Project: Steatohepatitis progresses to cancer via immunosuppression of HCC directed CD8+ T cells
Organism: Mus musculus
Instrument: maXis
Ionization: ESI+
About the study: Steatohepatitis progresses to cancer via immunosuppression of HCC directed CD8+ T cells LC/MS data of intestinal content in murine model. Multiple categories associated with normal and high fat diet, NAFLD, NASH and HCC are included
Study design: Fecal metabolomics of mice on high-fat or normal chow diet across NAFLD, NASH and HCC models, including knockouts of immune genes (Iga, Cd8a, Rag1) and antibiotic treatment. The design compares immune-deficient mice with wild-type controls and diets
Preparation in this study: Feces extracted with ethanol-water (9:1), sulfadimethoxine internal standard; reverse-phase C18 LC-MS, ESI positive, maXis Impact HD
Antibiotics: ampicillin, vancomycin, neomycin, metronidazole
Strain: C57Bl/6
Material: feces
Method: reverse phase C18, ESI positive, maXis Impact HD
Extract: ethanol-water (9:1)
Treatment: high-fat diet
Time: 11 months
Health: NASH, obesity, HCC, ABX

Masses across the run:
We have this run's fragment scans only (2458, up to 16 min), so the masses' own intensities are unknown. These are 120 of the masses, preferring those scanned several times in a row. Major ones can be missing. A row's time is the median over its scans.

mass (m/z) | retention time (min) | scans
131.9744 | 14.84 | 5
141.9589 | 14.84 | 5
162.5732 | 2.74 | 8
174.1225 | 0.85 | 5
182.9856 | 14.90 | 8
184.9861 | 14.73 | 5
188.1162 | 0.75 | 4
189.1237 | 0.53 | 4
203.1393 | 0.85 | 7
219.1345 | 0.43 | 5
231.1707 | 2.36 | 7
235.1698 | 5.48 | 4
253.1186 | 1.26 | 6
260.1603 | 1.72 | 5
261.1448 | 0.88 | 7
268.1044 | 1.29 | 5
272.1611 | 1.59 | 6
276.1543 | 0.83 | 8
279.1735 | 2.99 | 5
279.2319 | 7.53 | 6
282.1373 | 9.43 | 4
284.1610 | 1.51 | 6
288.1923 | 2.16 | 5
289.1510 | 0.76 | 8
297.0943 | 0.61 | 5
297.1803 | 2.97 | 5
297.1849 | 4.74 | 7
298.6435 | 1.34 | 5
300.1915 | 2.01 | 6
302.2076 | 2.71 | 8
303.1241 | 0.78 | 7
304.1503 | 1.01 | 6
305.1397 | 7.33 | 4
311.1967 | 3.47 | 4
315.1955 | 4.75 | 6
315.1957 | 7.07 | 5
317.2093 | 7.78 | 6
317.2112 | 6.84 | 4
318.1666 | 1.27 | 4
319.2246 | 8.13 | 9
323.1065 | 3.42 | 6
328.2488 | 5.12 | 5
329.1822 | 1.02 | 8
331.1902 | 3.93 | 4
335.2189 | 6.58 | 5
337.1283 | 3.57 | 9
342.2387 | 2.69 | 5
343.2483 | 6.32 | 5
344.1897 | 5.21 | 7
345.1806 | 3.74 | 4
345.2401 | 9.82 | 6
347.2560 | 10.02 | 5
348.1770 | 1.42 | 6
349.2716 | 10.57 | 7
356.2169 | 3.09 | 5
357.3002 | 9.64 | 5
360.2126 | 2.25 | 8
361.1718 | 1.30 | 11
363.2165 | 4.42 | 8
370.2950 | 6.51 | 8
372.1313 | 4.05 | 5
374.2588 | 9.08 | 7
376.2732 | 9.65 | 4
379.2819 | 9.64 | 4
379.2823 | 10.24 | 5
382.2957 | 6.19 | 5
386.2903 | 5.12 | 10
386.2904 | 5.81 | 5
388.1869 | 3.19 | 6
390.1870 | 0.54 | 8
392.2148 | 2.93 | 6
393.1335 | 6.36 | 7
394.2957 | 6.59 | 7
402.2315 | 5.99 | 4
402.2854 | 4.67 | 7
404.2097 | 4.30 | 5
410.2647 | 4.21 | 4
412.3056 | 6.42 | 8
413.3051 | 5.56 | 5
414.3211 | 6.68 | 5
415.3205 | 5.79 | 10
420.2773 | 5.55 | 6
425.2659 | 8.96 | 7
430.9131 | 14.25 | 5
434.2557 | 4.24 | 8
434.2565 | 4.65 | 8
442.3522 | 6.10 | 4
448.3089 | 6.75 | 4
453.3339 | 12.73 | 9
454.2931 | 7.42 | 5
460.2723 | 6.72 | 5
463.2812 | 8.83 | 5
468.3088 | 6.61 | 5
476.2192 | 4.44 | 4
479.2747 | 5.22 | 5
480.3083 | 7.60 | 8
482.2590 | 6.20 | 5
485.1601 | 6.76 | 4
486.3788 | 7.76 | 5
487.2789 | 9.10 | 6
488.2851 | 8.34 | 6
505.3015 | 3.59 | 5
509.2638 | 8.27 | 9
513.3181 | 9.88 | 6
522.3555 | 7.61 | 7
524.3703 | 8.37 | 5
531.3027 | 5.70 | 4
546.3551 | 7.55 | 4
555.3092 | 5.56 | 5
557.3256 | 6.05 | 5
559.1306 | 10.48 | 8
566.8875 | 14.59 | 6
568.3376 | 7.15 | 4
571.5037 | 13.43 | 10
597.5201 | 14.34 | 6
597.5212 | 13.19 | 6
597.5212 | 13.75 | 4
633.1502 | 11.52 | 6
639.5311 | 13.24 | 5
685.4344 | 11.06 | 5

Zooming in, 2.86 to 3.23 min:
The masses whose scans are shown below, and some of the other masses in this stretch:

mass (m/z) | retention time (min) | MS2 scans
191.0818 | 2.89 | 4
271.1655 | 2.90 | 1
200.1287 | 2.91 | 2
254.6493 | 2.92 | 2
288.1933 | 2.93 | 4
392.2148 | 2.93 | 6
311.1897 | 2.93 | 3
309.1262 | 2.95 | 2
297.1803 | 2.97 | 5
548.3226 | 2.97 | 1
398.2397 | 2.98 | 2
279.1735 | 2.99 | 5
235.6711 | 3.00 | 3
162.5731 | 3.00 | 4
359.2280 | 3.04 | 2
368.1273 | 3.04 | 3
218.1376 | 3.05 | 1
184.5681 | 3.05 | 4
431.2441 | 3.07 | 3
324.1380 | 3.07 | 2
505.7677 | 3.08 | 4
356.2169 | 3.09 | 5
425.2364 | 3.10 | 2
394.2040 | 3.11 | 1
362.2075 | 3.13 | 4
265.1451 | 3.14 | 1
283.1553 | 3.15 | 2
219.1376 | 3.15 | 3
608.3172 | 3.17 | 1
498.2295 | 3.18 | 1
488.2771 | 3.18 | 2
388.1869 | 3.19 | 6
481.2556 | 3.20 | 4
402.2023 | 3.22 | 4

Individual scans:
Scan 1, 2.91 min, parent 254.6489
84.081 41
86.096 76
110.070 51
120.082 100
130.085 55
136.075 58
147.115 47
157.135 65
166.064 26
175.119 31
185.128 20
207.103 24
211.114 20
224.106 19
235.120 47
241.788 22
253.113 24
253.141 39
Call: No confident formula. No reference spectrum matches.

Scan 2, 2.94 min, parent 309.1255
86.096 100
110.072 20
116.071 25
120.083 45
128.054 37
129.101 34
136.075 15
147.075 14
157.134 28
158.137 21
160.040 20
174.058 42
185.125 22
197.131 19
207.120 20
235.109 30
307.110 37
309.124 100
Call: Tentative composition C15H21N2O3S+.
Structure candidates for C15H20N2O3S [M+H]+, most likely first:
- benzylpenilloic acid, CC1(C)SC(CNC(=O)Cc2ccccc2)NC1C(=O)O (48%)
- other (52%)
Annotated peaks:
- 86.096 C5H12N+
- 116.071 C5H10NO2+ (loss of C10H11NOS)
- 120.083 C5H14NS+ (loss of C10H7NO3)
- 128.054 C6H10NS+ (loss of C9H11NO3)
- 129.101 C6H13N2O+ (loss of C9H8O2S)
- 136.075 C8H10NO+ (loss of C7H11NO2S)
- 147.075 C5H11N2O3+ (loss of C10H10S)
- 157.134 C8H17N2O+ (loss of C7H4O2S)
- 160.040 C9H6NO2+ (loss of C6H15NOS)
- 174.058 C7H12NO2S+ (loss of C8H9NO)
- 197.131 C10H17N2O2+ (loss of C5H4OS)
- 207.120 C13H19S+ (loss of C2H2N2O3)
- 309.124 C15H21N2O3S+ (precursor)

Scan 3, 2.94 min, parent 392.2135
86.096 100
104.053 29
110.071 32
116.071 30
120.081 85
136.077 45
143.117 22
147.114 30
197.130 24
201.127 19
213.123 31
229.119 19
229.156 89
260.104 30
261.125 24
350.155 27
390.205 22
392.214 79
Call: Small ions: 116.071 C5H10NO2+, 86.096 C5H12N+. No confident formula. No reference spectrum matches.

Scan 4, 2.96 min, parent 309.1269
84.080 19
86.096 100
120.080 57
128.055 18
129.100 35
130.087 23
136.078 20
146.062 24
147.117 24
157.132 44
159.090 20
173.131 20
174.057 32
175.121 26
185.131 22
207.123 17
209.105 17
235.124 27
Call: Small ions: 86.096 C5H12N+, 84.080 C5H10N+. Ranked ion formulas (unconfirmed): C15H21N2O3S+ 0.26. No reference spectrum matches.

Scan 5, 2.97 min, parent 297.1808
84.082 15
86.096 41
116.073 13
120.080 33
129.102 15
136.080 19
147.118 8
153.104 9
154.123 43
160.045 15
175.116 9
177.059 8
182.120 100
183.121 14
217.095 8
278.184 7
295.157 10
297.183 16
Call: Tentative composition C15H25N2O4+.
Annotated peaks:
- 84.082 C5H10N+
- 86.096 C5H12N+
- 116.073 C5H10NO2+ (loss of C10H15NO2)
- 120.080 C8H10N+ (loss of C7H15NO4)
- 129.102 C6H13N2O+ (loss of C9H12O3)
- 147.118 C11H15+ (loss of C4H10N2O4)
- 153.104 C8H13N2O+ (loss of C7H12O3)
- 154.123 C9H16NO+ (loss of C6H9NO3)
- 182.120 C10H16NO2+ (loss of C5H9NO2)
- 297.183 C15H25N2O4+ (precursor)

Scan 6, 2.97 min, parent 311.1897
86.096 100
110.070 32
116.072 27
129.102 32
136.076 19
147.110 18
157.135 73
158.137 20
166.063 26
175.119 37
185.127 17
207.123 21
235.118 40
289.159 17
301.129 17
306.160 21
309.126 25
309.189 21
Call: Small ions: 86.096 C5H12N+. No confident formula. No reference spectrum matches.

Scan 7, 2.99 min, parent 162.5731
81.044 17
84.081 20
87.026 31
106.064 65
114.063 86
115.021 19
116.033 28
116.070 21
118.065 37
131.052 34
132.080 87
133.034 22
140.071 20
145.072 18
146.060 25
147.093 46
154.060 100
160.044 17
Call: No confident formula. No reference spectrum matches.

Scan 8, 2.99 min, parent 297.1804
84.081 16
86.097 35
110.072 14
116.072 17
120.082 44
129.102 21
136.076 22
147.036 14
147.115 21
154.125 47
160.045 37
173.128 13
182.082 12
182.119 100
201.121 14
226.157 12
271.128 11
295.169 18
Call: Tentative composition C15H25N2O4+. A better scan would help confirm this.
Annotated peaks:
- 84.081 C5H10N+
- 86.097 C5H12N+
- 116.072 C5H10NO2+ (loss of C10H15NO2)
- 120.082 C8H10N+ (loss of C7H15NO4)
- 129.102 C6H13N2O+ (loss of C9H12O3)
- 136.076 C8H10NO+ (loss of C7H15NO3)
- 154.125 C9H16NO+ (loss of C6H9NO3)
- 173.128 C8H17N2O2+ (loss of C7H8O2)
- 182.082 C9H12NO3+ (loss of C6H13NO)
- 182.119 C10H16NO2+ (loss of C5H9NO2)

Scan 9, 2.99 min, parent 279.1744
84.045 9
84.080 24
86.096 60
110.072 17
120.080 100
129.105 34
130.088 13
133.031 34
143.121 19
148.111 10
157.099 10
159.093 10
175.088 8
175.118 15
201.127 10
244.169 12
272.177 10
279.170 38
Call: Small ions: 86.096 C5H12N+, 84.080 C5H10N+. No confident formula. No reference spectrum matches.

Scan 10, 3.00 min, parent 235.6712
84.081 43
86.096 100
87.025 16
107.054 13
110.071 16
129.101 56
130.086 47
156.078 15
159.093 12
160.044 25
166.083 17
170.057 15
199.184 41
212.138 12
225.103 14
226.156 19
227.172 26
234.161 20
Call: No confident formula. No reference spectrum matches.

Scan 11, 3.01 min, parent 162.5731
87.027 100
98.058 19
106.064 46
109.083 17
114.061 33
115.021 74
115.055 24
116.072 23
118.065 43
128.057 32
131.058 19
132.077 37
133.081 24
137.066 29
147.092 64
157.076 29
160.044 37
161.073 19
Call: No confident formula. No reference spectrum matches.

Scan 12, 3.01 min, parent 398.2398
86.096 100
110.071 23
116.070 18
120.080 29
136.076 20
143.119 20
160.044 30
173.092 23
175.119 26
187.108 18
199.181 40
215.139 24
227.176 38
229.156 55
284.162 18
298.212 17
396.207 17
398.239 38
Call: Small ions: 116.070 C5H10NO2+, 86.096 C5H12N+. No confident formula. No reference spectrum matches.

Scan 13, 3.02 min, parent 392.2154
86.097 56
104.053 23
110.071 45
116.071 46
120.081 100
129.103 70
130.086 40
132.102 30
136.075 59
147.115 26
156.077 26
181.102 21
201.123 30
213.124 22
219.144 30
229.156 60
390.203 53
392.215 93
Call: Tentative composition C20H30N3O5+. This spectrum alone may not be enough to confirm it.
Annotated peaks:
- 86.097 C5H12N+
- 110.071 C5H8N3+
- 116.071 C5H10NO2+
- 120.081 C8H10N+
- 129.103 C6H13N2O+
- 130.086 C6H12NO2+
- 132.102 C6H14NO2+
- 136.075 C8H10NO+
- 156.077 C6H10N3O2+
- 181.102 C14H13+
- 201.123 C9H17N2O3+ (loss of C11H13NO2)
- 213.124 C10H17N2O3+ (loss of C10H13NO2)
- 229.156 C11H21N2O3+ (loss of C9H9NO2)
- 392.215 C20H30N3O5+ (precursor)

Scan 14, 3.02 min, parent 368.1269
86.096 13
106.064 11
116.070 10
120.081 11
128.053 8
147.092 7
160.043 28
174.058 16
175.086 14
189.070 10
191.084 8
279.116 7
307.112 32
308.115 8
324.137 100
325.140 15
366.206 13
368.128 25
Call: Ion C16H22N3O5S+, likely [M+H]+ of C16H21N3O5S; structure open.
Structure candidates for C16H21N3O5S [M+H]+, most likely first:
- CC1(C)SC(C(NC(=O)C(N)c2ccccc2)C(=O)O)NC1C(=O)O (51%)
- other (49%)
Annotated peaks:
- 86.096 C5H12N+
- 106.064 C7H8N+
- 116.070 C5H10NO2+
- 120.081 C8H10N+
- 128.053 C6H10NS+
- 147.092 C9H11N2+
- 160.043 C6H10NO2S+
- 174.058 C7H12NO2S+ (loss of C9H10N2O3)
- 175.086 C10H11N2O+ (loss of C6H11NO4S)
- 279.116 C14H19N2O2S+ (loss of C2H3NO3)
- 307.112 C15H19N2O3S+ (loss of CH3NO2)
- 324.137 C15H22N3O3S+ (loss of CO2)
- 368.128 C16H22N3O5S+ (precursor)

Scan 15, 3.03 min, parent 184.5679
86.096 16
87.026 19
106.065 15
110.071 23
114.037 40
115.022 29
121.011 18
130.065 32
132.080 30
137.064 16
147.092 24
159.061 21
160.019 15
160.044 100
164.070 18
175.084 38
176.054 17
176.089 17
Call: No confident formula. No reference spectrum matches.

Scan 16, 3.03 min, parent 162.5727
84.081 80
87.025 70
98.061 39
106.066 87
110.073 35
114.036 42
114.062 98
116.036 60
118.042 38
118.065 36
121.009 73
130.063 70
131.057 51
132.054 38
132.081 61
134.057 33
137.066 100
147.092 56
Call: No confident formula. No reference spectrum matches.

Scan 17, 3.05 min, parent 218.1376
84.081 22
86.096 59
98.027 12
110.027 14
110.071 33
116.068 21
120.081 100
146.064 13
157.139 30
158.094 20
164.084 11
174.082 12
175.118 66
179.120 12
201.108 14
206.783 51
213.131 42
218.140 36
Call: Tentative composition C10H20NO4+. Much of the strong signal is not assigned to this ion.

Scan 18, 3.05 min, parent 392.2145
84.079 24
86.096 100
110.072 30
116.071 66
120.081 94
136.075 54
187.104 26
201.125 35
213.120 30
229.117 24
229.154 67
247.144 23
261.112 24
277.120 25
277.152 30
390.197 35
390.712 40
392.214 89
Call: Small ions: 116.071 C5H10NO2+, 86.096 C5H12N+. No confident formula. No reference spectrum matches.

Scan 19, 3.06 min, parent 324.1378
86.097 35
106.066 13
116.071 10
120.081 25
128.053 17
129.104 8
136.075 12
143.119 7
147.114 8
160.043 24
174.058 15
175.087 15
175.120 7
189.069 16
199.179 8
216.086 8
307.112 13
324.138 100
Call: Tentative composition C15H22N3O3S+. Likely class: Carboxylic acids and derivatives. May be an in-source fragment.
Annotated peaks:
- 86.097 C5H12N+
- 106.066 C7H8N+
- 116.071 C5H10NO2+
- 120.081 C8H10N+
- 128.053 C6H10NS+ (loss of C9H12N2O3)
- 129.104 C6H13N2O+ (loss of C9H9NO2S)
- 136.075 C8H10NO+ (loss of C7H12N2O2S)
- 143.119 C7H15N2O+ (loss of C8H7NO2S)
- 147.114 C6H15N2O2+ (loss of C9H7NOS)
- 160.043 C6H10NO2S+ (loss of C9H12N2O)
- 174.058 C7H12NO2S+ (loss of C8H10N2O)
- 175.087 C10H11N2O+ (loss of C5H11NO2S)
- 189.069 C7H13N2O2S+ (loss of C8H9NO)
- 216.086 C13H14NS+ (loss of C2H8N2O3)
- 307.112 C15H19N2O3S+ (loss of NH3)
- 324.138 C15H22N3O3S+ (precursor)

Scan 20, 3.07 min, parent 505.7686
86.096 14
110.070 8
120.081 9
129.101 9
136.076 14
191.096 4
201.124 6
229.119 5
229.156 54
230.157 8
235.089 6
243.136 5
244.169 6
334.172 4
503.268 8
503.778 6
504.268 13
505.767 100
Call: Small ions: 86.096 C5H12N+. No confident formula. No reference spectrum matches.

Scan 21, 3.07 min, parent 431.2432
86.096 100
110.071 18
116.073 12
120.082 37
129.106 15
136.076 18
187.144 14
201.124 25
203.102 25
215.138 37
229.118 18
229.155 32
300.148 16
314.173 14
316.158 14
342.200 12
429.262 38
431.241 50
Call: Small ions: 120.082 C8H10N+, 86.096 C5H12N+. No confident formula. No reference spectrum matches.

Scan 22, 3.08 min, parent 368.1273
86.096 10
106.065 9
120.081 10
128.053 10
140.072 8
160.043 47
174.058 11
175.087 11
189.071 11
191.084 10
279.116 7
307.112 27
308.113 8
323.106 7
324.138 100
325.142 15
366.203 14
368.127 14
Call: [M+H]+ of C16H21N3O5S; a weak lead is CC1(C)SC(C(NC(=O)C(N)c2ccccc2)C(=O)O)NC1C(=O)O or something close to it.
Structure candidates for C16H21N3O5S [M+H]+, most likely first:
- CC1(C)SC(C(NC(=O)C(N)c2ccccc2)C(=O)O)NC1C(=O)O (41%)
- other (59%)
Annotated peaks:
- 86.096 C5H12N+
- 106.065 C7H8N+
- 120.081 C8H10N+
- 128.053 C6H10NS+
- 140.072 C7H10NO2+
- 160.043 C6H10NO2S+
- 174.058 C7H12NO2S+ (loss of C9H10N2O3)
- 175.087 C10H11N2O+ (loss of C6H11NO4S)
- 279.116 C14H19N2O2S+ (loss of C2H3NO3)
- 307.112 C15H19N2O3S+ (loss of CH3NO2)
- 323.106 C15H19N2O4S+ (loss of CH3NO)
- 324.138 C15H22N3O3S+ (loss of CO2)
- 368.127 C16H22N3O5S+ (precursor)

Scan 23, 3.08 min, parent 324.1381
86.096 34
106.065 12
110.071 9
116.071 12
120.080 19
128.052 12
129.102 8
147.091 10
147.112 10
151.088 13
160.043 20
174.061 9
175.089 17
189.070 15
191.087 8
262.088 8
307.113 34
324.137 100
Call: Tentative composition C15H22N3O3S+. May be an in-source fragment.
Annotated peaks:
- 86.096 C5H12N+
- 106.065 C7H8N+
- 110.071 C5H8N3+
- 116.071 C5H10NO2+
- 120.080 C8H10N+
- 128.052 C6H10NS+ (loss of C9H12N2O3)
- 129.102 C6H13N2O+ (loss of C9H9NO2S)
- 147.091 C9H11N2+ (loss of C6H11NO3S)
- 147.112 C6H15N2O2+ (loss of C9H7NOS)
- 151.088 C8H11N2O+ (loss of C7H11NO2S)
- 160.043 C6H10NO2S+ (loss of C9H12N2O)
- 175.089 C7H15N2OS+ (loss of C8H7NO2)
- 189.070 C7H13N2O2S+ (loss of C8H9NO)
- 191.087 C7H15N2O2S+ (loss of C8H7NO)
- 262.088 C14H16NO2S+ (loss of CH6N2O)
- 307.113 C15H19N2O3S+ (loss of NH3)
- 324.137 C15H22N3O3S+ (precursor)

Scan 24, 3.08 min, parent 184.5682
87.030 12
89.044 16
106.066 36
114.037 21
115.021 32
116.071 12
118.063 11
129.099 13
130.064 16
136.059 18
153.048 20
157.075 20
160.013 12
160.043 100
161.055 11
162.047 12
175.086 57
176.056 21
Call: No confident formula. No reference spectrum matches.

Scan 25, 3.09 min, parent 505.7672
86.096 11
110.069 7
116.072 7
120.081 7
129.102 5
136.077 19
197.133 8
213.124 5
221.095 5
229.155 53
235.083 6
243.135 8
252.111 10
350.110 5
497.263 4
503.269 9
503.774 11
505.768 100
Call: Small ions: 116.072 C5H10NO2+, 86.096 C5H12N+. No confident formula. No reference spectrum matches.

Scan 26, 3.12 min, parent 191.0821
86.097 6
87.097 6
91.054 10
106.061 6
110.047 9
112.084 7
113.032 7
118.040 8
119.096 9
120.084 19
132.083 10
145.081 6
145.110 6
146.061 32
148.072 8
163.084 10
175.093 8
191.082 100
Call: Tentative composition C10H11N2O2+. A better scan would help confirm this.

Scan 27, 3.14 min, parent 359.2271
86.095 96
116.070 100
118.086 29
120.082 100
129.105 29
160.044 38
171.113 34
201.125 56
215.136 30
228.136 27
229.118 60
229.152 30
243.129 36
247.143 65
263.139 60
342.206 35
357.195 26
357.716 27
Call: Tentative composition C16H31N4O5+. This spectrum alone may not be enough to confirm it.
Annotated peaks:
- 86.095 C5H12N+
- 116.070 C5H10NO2+
- 118.086 C5H12NO2+
- 120.082 C8H10N+
- 171.113 C8H15N2O2+ (loss of C8H16N2O3)
- 201.125 C9H17N2O3+ (loss of C7H14N2O2)
- 228.136 C10H18N3O3+ (loss of C6H13NO2)
- 229.118 C10H17N2O4+ (loss of C6H14N2O)
- 263.139 C14H19N2O3+
- 342.206 C16H28N3O5+ (loss of NH3)

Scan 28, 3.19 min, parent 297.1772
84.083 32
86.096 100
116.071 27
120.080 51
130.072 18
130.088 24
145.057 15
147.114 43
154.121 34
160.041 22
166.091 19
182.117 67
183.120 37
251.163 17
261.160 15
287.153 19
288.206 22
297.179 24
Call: Small ions: 116.071 C5H10NO2+, 86.096 C5H12N+. No confident formula. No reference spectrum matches.

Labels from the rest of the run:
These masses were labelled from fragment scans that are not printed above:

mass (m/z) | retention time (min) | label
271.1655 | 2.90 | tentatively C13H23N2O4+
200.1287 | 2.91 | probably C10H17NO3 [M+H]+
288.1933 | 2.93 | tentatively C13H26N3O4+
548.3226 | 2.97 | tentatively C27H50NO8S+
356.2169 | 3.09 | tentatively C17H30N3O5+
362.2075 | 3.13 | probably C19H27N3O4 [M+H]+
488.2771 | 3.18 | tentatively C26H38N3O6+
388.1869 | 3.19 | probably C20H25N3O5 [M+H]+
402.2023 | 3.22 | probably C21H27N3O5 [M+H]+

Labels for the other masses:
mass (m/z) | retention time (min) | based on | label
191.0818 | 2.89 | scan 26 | tentatively C10H11N2O2+
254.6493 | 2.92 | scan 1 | unknown
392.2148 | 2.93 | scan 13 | tentatively C20H30N3O5+
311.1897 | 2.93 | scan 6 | unknown
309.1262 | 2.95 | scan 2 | tentatively C15H21N2O3S+
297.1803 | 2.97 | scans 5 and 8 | tentatively C15H25N2O4+
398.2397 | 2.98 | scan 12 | unknown
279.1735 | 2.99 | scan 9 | unknown
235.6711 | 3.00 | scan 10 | unknown
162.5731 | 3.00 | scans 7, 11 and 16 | unknown
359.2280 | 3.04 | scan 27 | tentatively C16H31N4O5+
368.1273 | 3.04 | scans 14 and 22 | tentatively CC1(C)SC(C(NC(=O)C(N)c2ccccc2)C(=O)O)NC1C(=O)O or an isomer, C16H21N3O5S [M+H]+
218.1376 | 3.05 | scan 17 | tentatively C10H20NO4+ (the spectrum may be mixed)
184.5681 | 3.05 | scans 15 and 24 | unknown
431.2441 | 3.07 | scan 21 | unknown
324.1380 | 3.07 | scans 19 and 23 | tentatively C15H22N3O3S+
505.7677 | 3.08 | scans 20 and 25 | unknown
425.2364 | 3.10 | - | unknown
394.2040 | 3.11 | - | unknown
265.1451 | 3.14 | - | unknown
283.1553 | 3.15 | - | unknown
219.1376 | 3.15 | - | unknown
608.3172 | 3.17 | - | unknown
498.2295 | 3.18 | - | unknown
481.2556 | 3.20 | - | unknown